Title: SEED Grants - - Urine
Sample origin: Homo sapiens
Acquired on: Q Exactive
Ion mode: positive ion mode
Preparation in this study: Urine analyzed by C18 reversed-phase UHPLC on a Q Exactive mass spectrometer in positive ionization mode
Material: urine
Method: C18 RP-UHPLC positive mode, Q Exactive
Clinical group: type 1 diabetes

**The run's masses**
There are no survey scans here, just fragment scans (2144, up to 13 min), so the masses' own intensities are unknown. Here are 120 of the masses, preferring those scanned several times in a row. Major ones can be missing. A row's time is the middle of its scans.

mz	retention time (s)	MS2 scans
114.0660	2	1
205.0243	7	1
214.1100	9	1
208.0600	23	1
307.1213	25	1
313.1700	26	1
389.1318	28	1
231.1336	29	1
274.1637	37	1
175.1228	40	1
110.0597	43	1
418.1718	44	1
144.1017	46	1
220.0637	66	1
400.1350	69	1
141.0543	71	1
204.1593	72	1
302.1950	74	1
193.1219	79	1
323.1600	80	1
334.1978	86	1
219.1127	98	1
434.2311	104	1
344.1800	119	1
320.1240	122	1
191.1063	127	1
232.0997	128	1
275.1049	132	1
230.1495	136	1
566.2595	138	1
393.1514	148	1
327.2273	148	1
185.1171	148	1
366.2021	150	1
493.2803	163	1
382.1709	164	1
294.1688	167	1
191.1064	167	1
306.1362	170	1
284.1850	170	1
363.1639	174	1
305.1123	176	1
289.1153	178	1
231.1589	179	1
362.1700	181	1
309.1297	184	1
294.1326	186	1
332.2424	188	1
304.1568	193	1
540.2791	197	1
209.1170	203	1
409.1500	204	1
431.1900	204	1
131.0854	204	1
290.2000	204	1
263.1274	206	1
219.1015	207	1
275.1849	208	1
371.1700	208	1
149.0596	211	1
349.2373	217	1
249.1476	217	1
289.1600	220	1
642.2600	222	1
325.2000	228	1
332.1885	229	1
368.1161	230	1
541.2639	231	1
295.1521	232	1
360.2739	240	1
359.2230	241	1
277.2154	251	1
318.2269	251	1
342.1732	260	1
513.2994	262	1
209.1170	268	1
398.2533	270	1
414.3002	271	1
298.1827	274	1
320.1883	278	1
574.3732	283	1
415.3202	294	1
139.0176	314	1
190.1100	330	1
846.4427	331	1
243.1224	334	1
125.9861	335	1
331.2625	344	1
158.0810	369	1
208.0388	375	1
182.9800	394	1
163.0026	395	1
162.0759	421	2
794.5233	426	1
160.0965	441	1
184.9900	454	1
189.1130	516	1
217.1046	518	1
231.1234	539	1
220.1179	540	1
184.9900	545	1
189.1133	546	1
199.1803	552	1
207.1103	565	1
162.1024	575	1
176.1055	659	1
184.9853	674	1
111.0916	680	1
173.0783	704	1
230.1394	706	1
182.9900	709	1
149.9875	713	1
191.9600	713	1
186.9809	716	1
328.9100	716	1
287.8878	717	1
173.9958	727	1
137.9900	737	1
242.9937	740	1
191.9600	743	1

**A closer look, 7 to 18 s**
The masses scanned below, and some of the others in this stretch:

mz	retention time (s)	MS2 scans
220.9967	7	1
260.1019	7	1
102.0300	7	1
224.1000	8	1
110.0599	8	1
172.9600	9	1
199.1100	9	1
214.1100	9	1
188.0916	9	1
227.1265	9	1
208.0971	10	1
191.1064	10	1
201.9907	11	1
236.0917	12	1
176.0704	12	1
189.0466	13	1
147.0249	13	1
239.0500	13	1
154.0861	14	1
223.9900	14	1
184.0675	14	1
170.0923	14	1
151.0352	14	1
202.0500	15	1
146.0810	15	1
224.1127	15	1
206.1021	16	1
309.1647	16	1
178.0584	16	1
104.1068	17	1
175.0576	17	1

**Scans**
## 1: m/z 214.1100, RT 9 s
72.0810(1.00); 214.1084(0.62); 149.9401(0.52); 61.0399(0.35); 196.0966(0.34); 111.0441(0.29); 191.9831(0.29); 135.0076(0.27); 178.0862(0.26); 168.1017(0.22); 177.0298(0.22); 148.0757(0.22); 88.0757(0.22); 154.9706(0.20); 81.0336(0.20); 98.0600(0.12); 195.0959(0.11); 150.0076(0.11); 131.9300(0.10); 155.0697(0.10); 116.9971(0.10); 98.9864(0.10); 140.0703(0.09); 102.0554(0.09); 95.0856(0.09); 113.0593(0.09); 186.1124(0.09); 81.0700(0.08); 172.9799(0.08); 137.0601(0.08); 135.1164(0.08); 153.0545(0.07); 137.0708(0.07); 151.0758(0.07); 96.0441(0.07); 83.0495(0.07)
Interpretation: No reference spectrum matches. No confident formula. Fragments with one fitting formula: 135.1164 C10H15+, 95.0856 C7H11+, 81.0700 C6H9+, 72.0810 C4H10N+.

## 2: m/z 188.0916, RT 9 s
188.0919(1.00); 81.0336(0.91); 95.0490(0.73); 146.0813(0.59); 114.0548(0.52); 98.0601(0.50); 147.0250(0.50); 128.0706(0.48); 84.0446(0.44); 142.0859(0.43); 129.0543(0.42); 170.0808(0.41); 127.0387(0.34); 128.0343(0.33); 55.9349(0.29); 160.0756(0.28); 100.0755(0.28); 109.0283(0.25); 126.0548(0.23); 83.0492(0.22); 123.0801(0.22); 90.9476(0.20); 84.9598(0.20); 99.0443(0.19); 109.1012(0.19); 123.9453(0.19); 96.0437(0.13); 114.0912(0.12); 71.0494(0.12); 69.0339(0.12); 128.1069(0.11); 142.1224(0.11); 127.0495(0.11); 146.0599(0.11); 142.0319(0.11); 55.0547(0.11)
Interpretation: C8H14NO4+; most likely C8H13NO4 as [M+H]+. No structure assigned. Confidence 0.77.
Peak formulas, by exact mass: 188.0919 C8H14NO4+ precursor | 170.0808 C8H12NO3+ | 146.0813 C6H12NO3+ | 142.0859 C7H12NO2+ | 129.0543 C6H9O3+ | 128.0706 C6H10NO2+ | 128.0343 C5H6NO3+ | 127.0387 C6H7O3+ | 126.0548 C6H8NO2+ | 114.0912 C6H12NO+ | 114.0548 C5H8NO2+ | 109.0283 C6H5O2+ | 100.0755 C5H10NO+ | 99.0443 C5H7O2+ | 98.0601 C5H8NO+ | 96.0437 C5H6NO+ | 95.0490 C6H7O+ | 84.0446 C4H6NO+ | 83.0492 C5H7O+ | 81.0336 C5H5O+ | 71.0494 C4H7O+ | 69.0339 C4H5O+ | 55.0547 C4H7+

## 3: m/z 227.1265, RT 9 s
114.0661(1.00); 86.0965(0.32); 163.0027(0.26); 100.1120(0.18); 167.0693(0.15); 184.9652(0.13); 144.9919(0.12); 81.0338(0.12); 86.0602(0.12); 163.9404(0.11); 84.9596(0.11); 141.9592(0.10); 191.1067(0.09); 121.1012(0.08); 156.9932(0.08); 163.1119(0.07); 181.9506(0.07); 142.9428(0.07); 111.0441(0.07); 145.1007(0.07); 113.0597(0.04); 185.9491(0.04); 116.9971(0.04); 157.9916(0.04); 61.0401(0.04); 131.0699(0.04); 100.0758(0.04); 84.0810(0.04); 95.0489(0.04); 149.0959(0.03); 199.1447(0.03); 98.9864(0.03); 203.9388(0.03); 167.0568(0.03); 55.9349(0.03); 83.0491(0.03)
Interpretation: The ion at 114.0661 would be the monomer if this is a proton-bound dimer. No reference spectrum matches. No confident formula. Fragments with one fitting formula: 163.1119 C11H15O+, 121.1012 C9H13+, 114.0661 C4H8N3O+, 111.0441 C6H7O2+, 86.0965 C5H12N+, 81.0338 C5H5O+.

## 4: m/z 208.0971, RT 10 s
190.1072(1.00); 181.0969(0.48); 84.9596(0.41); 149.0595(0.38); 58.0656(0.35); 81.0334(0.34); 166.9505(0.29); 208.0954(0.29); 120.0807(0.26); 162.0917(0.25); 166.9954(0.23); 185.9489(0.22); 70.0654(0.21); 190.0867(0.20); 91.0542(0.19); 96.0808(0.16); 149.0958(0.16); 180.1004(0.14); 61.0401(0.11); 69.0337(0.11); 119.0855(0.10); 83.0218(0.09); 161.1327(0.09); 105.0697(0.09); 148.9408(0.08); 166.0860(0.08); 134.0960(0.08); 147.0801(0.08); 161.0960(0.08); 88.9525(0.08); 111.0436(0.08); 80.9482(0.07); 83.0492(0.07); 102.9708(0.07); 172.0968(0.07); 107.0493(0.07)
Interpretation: Best ion formula, uncertain: C11H14NO3+. This spectrum alone may not be enough to confirm it.

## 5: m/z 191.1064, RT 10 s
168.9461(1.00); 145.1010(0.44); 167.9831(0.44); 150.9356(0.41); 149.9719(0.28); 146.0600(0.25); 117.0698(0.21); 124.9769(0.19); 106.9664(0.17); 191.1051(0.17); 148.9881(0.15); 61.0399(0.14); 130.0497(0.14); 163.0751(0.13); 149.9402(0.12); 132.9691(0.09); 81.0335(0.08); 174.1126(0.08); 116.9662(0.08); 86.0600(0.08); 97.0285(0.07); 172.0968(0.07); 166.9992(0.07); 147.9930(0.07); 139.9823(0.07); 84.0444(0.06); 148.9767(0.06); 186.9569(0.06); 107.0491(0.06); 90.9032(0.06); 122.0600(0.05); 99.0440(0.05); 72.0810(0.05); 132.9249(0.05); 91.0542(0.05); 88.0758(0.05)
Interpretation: Best ion formula, uncertain: C12H15O2+. This spectrum alone may not be enough to confirm it. Some main peaks are unassigned, so the spectrum may be mixed.

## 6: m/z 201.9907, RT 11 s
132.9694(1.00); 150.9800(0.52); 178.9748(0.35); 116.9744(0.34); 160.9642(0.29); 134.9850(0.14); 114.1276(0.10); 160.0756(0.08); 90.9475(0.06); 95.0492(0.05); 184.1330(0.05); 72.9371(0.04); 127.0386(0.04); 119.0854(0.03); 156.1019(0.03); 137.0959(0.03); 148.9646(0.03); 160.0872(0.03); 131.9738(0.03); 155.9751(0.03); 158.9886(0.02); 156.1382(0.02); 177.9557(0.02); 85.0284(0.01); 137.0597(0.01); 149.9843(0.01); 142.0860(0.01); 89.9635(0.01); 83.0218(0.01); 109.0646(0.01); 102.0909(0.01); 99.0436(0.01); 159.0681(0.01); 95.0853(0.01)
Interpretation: Likely inorganic or metal-containing ion. Confidence 0.80.

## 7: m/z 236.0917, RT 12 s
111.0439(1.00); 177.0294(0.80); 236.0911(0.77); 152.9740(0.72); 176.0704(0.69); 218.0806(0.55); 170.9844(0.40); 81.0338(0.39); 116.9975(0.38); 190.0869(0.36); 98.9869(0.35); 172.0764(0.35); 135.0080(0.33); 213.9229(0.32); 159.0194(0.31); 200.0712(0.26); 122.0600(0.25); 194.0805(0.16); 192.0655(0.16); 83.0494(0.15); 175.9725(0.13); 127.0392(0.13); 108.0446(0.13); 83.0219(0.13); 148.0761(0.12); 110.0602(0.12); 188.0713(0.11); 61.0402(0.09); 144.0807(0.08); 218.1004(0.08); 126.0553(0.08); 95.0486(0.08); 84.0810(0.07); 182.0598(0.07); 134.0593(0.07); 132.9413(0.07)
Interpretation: Probably not a sample metabolite as such: calcium adduct ion, CaC6H18N3O4+. Confidence 0.68.

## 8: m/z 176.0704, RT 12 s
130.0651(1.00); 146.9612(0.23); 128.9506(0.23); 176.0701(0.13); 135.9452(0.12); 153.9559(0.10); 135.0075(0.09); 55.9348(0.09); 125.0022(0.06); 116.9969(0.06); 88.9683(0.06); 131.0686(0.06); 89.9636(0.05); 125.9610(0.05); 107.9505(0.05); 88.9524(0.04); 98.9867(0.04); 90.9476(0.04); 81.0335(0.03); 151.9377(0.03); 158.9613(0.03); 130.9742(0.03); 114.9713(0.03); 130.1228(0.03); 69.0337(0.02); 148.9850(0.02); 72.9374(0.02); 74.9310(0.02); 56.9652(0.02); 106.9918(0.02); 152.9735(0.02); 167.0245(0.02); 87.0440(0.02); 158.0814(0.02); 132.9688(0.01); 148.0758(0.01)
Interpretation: Likely Indole-3-acetic acid, O=C(O)Cc1c[nH]c2ccccc12 (C10H9NO2, [M+H]+). Confidence 0.88. Class: Indoles and derivatives.
Chance of each structure for C10H9NO2 [M+H]+: Indole-3-acetic acid, O=C(O)Cc1c[nH]c2ccccc12 (0.88) | something else (0.12)
Peak formulas, by exact mass: 176.0701 C10H10NO2+ precursor | 130.0651 C9H8N+ indolylmethyl (quinolinium)

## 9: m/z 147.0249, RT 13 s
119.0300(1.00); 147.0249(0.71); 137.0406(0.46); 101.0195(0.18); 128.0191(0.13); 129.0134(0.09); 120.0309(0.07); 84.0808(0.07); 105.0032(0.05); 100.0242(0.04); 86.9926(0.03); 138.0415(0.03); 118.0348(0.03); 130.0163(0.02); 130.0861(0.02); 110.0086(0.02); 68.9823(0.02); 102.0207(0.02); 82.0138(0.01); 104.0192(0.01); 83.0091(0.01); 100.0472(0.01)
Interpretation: Probably not a sample metabolite as such: magnesium adduct ion, MgC2H7N2O4+. Confidence 0.55.

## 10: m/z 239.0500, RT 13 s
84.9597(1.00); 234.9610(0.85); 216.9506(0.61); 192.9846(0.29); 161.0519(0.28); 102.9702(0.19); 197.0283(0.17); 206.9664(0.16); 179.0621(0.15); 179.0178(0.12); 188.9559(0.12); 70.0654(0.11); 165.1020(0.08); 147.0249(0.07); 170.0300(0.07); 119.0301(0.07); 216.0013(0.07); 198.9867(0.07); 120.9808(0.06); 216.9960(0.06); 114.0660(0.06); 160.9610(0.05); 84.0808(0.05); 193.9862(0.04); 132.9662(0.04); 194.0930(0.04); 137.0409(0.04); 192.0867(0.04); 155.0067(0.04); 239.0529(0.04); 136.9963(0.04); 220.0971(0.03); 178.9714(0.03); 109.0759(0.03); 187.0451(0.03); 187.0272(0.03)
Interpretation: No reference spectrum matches. No confident formula. Fragments with one fitting formula: 70.0654 C4H8N+.

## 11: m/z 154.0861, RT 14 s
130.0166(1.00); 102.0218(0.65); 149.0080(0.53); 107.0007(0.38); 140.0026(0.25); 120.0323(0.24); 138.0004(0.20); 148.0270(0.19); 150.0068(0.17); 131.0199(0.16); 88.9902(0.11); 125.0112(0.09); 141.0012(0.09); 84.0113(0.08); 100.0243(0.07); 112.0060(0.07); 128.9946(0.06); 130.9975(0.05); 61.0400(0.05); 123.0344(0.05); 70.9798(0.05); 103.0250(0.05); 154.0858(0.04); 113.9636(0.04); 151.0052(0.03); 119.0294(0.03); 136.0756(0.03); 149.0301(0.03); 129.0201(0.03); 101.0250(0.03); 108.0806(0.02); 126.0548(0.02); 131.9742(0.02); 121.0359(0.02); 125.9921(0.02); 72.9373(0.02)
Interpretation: Best ion formula, uncertain: C8H12NO2+. This ion alone may not settle the call. Some main peaks are unassigned, so the spectrum may be mixed.

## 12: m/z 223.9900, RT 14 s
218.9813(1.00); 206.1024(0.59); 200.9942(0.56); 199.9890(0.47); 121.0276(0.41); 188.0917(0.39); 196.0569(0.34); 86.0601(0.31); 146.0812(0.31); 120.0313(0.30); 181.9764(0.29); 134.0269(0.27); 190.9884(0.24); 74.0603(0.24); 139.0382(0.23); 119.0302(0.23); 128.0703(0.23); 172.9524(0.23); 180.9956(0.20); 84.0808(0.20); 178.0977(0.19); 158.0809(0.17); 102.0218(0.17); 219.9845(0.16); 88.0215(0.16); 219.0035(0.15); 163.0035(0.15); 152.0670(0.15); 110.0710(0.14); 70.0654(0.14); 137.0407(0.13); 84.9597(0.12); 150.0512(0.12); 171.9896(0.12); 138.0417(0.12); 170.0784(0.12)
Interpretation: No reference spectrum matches. No confident formula.

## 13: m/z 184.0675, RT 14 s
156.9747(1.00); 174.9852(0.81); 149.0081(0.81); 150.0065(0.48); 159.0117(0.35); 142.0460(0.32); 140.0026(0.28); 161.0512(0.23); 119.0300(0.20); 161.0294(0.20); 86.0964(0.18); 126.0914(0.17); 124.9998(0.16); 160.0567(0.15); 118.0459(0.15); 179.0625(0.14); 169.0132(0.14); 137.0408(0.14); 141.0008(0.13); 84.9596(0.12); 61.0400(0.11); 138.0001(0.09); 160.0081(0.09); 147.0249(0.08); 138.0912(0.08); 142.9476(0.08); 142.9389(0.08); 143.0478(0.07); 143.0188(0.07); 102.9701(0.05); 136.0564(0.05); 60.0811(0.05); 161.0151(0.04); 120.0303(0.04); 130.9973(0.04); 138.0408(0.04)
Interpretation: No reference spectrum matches. No confident formula. Fragments with one fitting formula: 138.0912 C8H12NO+.

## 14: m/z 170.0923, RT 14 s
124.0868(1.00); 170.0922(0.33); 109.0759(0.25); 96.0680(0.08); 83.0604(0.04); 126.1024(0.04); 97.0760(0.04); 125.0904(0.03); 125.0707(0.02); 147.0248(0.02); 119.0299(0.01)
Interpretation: Likely 1-Methyl-L-histidine, Cn1cnc(CC(N)C(=O)O)c1 (C7H11N3O2, [M+H]+). Confidence 0.79. Class: Carboxylic acids and derivatives.
Chance of each structure for C7H11N3O2 [M+H]+: 1-Methyl-L-histidine, Cn1cnc(CC(N)C(=O)O)c1 (0.79) | 3-methylhistidine, Cn1cncc1CC(N)C(=O)O (0.04) | something else (0.17)
Peak formulas, by exact mass: 170.0922 C7H12N3O2+ precursor | 126.1024 C6H12N3+ | 124.0868 C6H10N3+ | 109.0759 C6H9N2+ | 83.0604 C4H7N2+ from *c1cn(C)cn1

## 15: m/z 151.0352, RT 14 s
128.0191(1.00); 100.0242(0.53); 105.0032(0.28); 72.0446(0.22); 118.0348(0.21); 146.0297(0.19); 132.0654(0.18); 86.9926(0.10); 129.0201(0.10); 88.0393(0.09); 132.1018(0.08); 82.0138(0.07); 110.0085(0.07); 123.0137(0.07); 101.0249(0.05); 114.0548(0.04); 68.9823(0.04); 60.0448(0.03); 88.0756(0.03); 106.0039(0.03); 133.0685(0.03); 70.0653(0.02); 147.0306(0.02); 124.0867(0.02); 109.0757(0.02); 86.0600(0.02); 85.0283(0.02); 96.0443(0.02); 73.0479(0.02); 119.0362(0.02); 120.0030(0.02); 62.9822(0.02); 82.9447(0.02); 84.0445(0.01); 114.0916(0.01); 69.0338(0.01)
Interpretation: Probably not a sample metabolite as such: magnesium adduct ion, MgC5H7N2O2+. Confidence 0.79.

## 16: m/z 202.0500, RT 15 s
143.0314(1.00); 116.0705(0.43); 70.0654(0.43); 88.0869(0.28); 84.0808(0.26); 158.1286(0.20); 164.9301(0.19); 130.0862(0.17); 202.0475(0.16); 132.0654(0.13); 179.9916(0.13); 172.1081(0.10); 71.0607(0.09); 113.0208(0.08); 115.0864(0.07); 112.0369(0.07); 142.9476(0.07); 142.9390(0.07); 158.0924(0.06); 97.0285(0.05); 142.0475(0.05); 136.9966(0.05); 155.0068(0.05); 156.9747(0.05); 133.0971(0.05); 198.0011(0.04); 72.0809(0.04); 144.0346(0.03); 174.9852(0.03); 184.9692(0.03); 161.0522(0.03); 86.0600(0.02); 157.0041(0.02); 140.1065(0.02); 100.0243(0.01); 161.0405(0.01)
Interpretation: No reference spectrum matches. No confident formula. Fragments with one fitting formula: 71.0607 C3H7N2+.

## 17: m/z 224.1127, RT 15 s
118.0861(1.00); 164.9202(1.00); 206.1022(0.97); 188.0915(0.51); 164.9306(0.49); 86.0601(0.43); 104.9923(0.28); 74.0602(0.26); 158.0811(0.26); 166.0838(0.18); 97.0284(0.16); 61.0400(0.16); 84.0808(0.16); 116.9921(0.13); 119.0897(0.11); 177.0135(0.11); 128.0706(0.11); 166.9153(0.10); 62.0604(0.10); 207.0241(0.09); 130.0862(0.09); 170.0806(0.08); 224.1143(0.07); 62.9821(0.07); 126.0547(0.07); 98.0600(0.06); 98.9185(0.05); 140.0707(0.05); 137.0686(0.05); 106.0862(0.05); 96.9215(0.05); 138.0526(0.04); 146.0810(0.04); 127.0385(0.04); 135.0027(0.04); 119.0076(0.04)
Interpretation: C8H18NO6+; most likely C8H17NO6 as [M+H]+. No structure assigned. Confidence 0.98. Class: Organooxygen compounds.
Peak formulas, by exact mass: 224.1143 C8H18NO6+ precursor | 206.1022 C8H16NO5+ | 188.0915 C8H14NO4+ | 170.0806 C8H12NO3+ | 158.0811 C7H12NO3+ | 146.0810 C6H12NO3+ | 140.0707 C7H10NO2+ | 130.0862 C6H12NO2+ | 128.0706 C6H10NO2+ | 127.0385 C6H7O3+ | 126.0547 C6H8NO2+ | 118.0861 C5H12NO2+ | 106.0862 C4H12NO2+ | 98.0600 C5H8NO+ | 97.0284 C5H5O2+ | 86.0601 C4H8NO+ | 84.0808 C5H10N+ | 74.0602 C3H8NO+ | 62.0604 C2H8NO+

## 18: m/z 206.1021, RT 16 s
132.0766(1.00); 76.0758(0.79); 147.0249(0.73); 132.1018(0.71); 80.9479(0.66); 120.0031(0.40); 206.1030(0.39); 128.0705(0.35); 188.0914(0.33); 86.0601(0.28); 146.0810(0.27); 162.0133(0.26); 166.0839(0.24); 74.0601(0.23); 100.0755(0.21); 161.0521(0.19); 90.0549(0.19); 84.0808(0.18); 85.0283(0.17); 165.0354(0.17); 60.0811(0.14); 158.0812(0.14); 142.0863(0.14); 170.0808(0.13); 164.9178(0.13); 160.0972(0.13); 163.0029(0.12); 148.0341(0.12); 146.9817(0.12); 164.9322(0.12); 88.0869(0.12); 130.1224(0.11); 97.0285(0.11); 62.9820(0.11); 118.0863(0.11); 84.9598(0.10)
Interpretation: Comes out with scan 17, and the two masses fit one molecule, C8H17NO6, as [M+H]+ there and [M+H-H2O]+ here. The ion is then C8H16NO5+.
Chance of each structure for C8H15NO5 [M+H]+: 2-(Acetylamino)-2,6-Dideoxy-Alpha-Galactopyranose, CC(=O)NC1C(O)OC(C)C(O)C1O (0.25) | N-[(2R,3S,4S,5R)-2,4,5-trihydroxy-6-oxohexan-3-yl]acetamide, CC(=O)NC(C(C)O)C(O)C(O)C=O (0.04) | 1-Deoxy-N-acetylglucosamine, CC(=O)NC1COC(CO)C(O)C1O (0.03) | something else (0.68)
Peak formulas, by exact mass: 206.1030 C8H16NO5+ precursor | 188.0914 C8H14NO4+ | 170.0808 C8H12NO3+ | 160.0972 C7H14NO3+ | 158.0812 C7H12NO3+ | 146.0810 C6H12NO3+ | 142.0863 C7H12NO2+ | 132.1018 C6H14NO2+ | 128.0705 C6H10NO2+ | 118.0863 C5H12NO2+ | 100.0755 C5H10NO+ | 97.0285 C5H5O2+ | 90.0549 C3H8NO2+ | 86.0601 C4H8NO+ | 85.0283 C4H5O2+ | 84.0808 C5H10N+ | 76.0758 C3H10NO+ | 74.0601 C3H8NO+ | 60.0811 C3H10N+

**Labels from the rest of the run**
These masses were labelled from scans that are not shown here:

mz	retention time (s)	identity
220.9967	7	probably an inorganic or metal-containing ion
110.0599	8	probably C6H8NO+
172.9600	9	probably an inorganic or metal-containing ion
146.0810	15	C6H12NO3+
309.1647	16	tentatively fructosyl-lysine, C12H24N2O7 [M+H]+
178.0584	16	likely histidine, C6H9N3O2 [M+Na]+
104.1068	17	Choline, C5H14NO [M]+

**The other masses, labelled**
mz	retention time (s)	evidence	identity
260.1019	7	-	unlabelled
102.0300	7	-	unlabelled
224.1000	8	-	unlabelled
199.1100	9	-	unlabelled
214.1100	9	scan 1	unlabelled
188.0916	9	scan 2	probably C8H13NO4 [M+H]+
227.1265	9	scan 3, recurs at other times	unlabelled (perhaps background, or a peak's tail)
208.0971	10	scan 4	tentatively C11H14NO3+
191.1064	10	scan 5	tentatively C12H15O2+ (the spectrum may be mixed)
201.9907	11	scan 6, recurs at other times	probably an inorganic or metal-containing ion (perhaps background, or a peak's tail)
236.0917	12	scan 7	probably a calcium adduct ion
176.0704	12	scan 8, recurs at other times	likely Indole-3-acetic acid, C10H9NO2 [M+H]+ (perhaps background, or a peak's tail)
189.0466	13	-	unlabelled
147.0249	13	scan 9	probably a magnesium adduct ion
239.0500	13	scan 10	unlabelled
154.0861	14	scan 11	tentatively C8H12NO2+ (the spectrum may be mixed)
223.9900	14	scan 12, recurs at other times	unlabelled (perhaps background, or a peak's tail)
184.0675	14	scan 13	unlabelled
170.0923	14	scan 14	likely 1-Methyl-L-histidine, C7H11N3O2 [M+H]+
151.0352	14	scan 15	probably a magnesium adduct ion
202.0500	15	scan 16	unlabelled
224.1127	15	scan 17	probably C8H17NO6 [M+H]+
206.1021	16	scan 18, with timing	probably [M+H-H2O]+ of the molecule that gives 224.1127 (C8H17NO6)
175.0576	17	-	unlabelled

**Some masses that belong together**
- At 15 s, 2 masses probably come from one molecule, C8H17NO6: 224.1127 [M+H]+ and 206.1021 [M+H-H2O]+.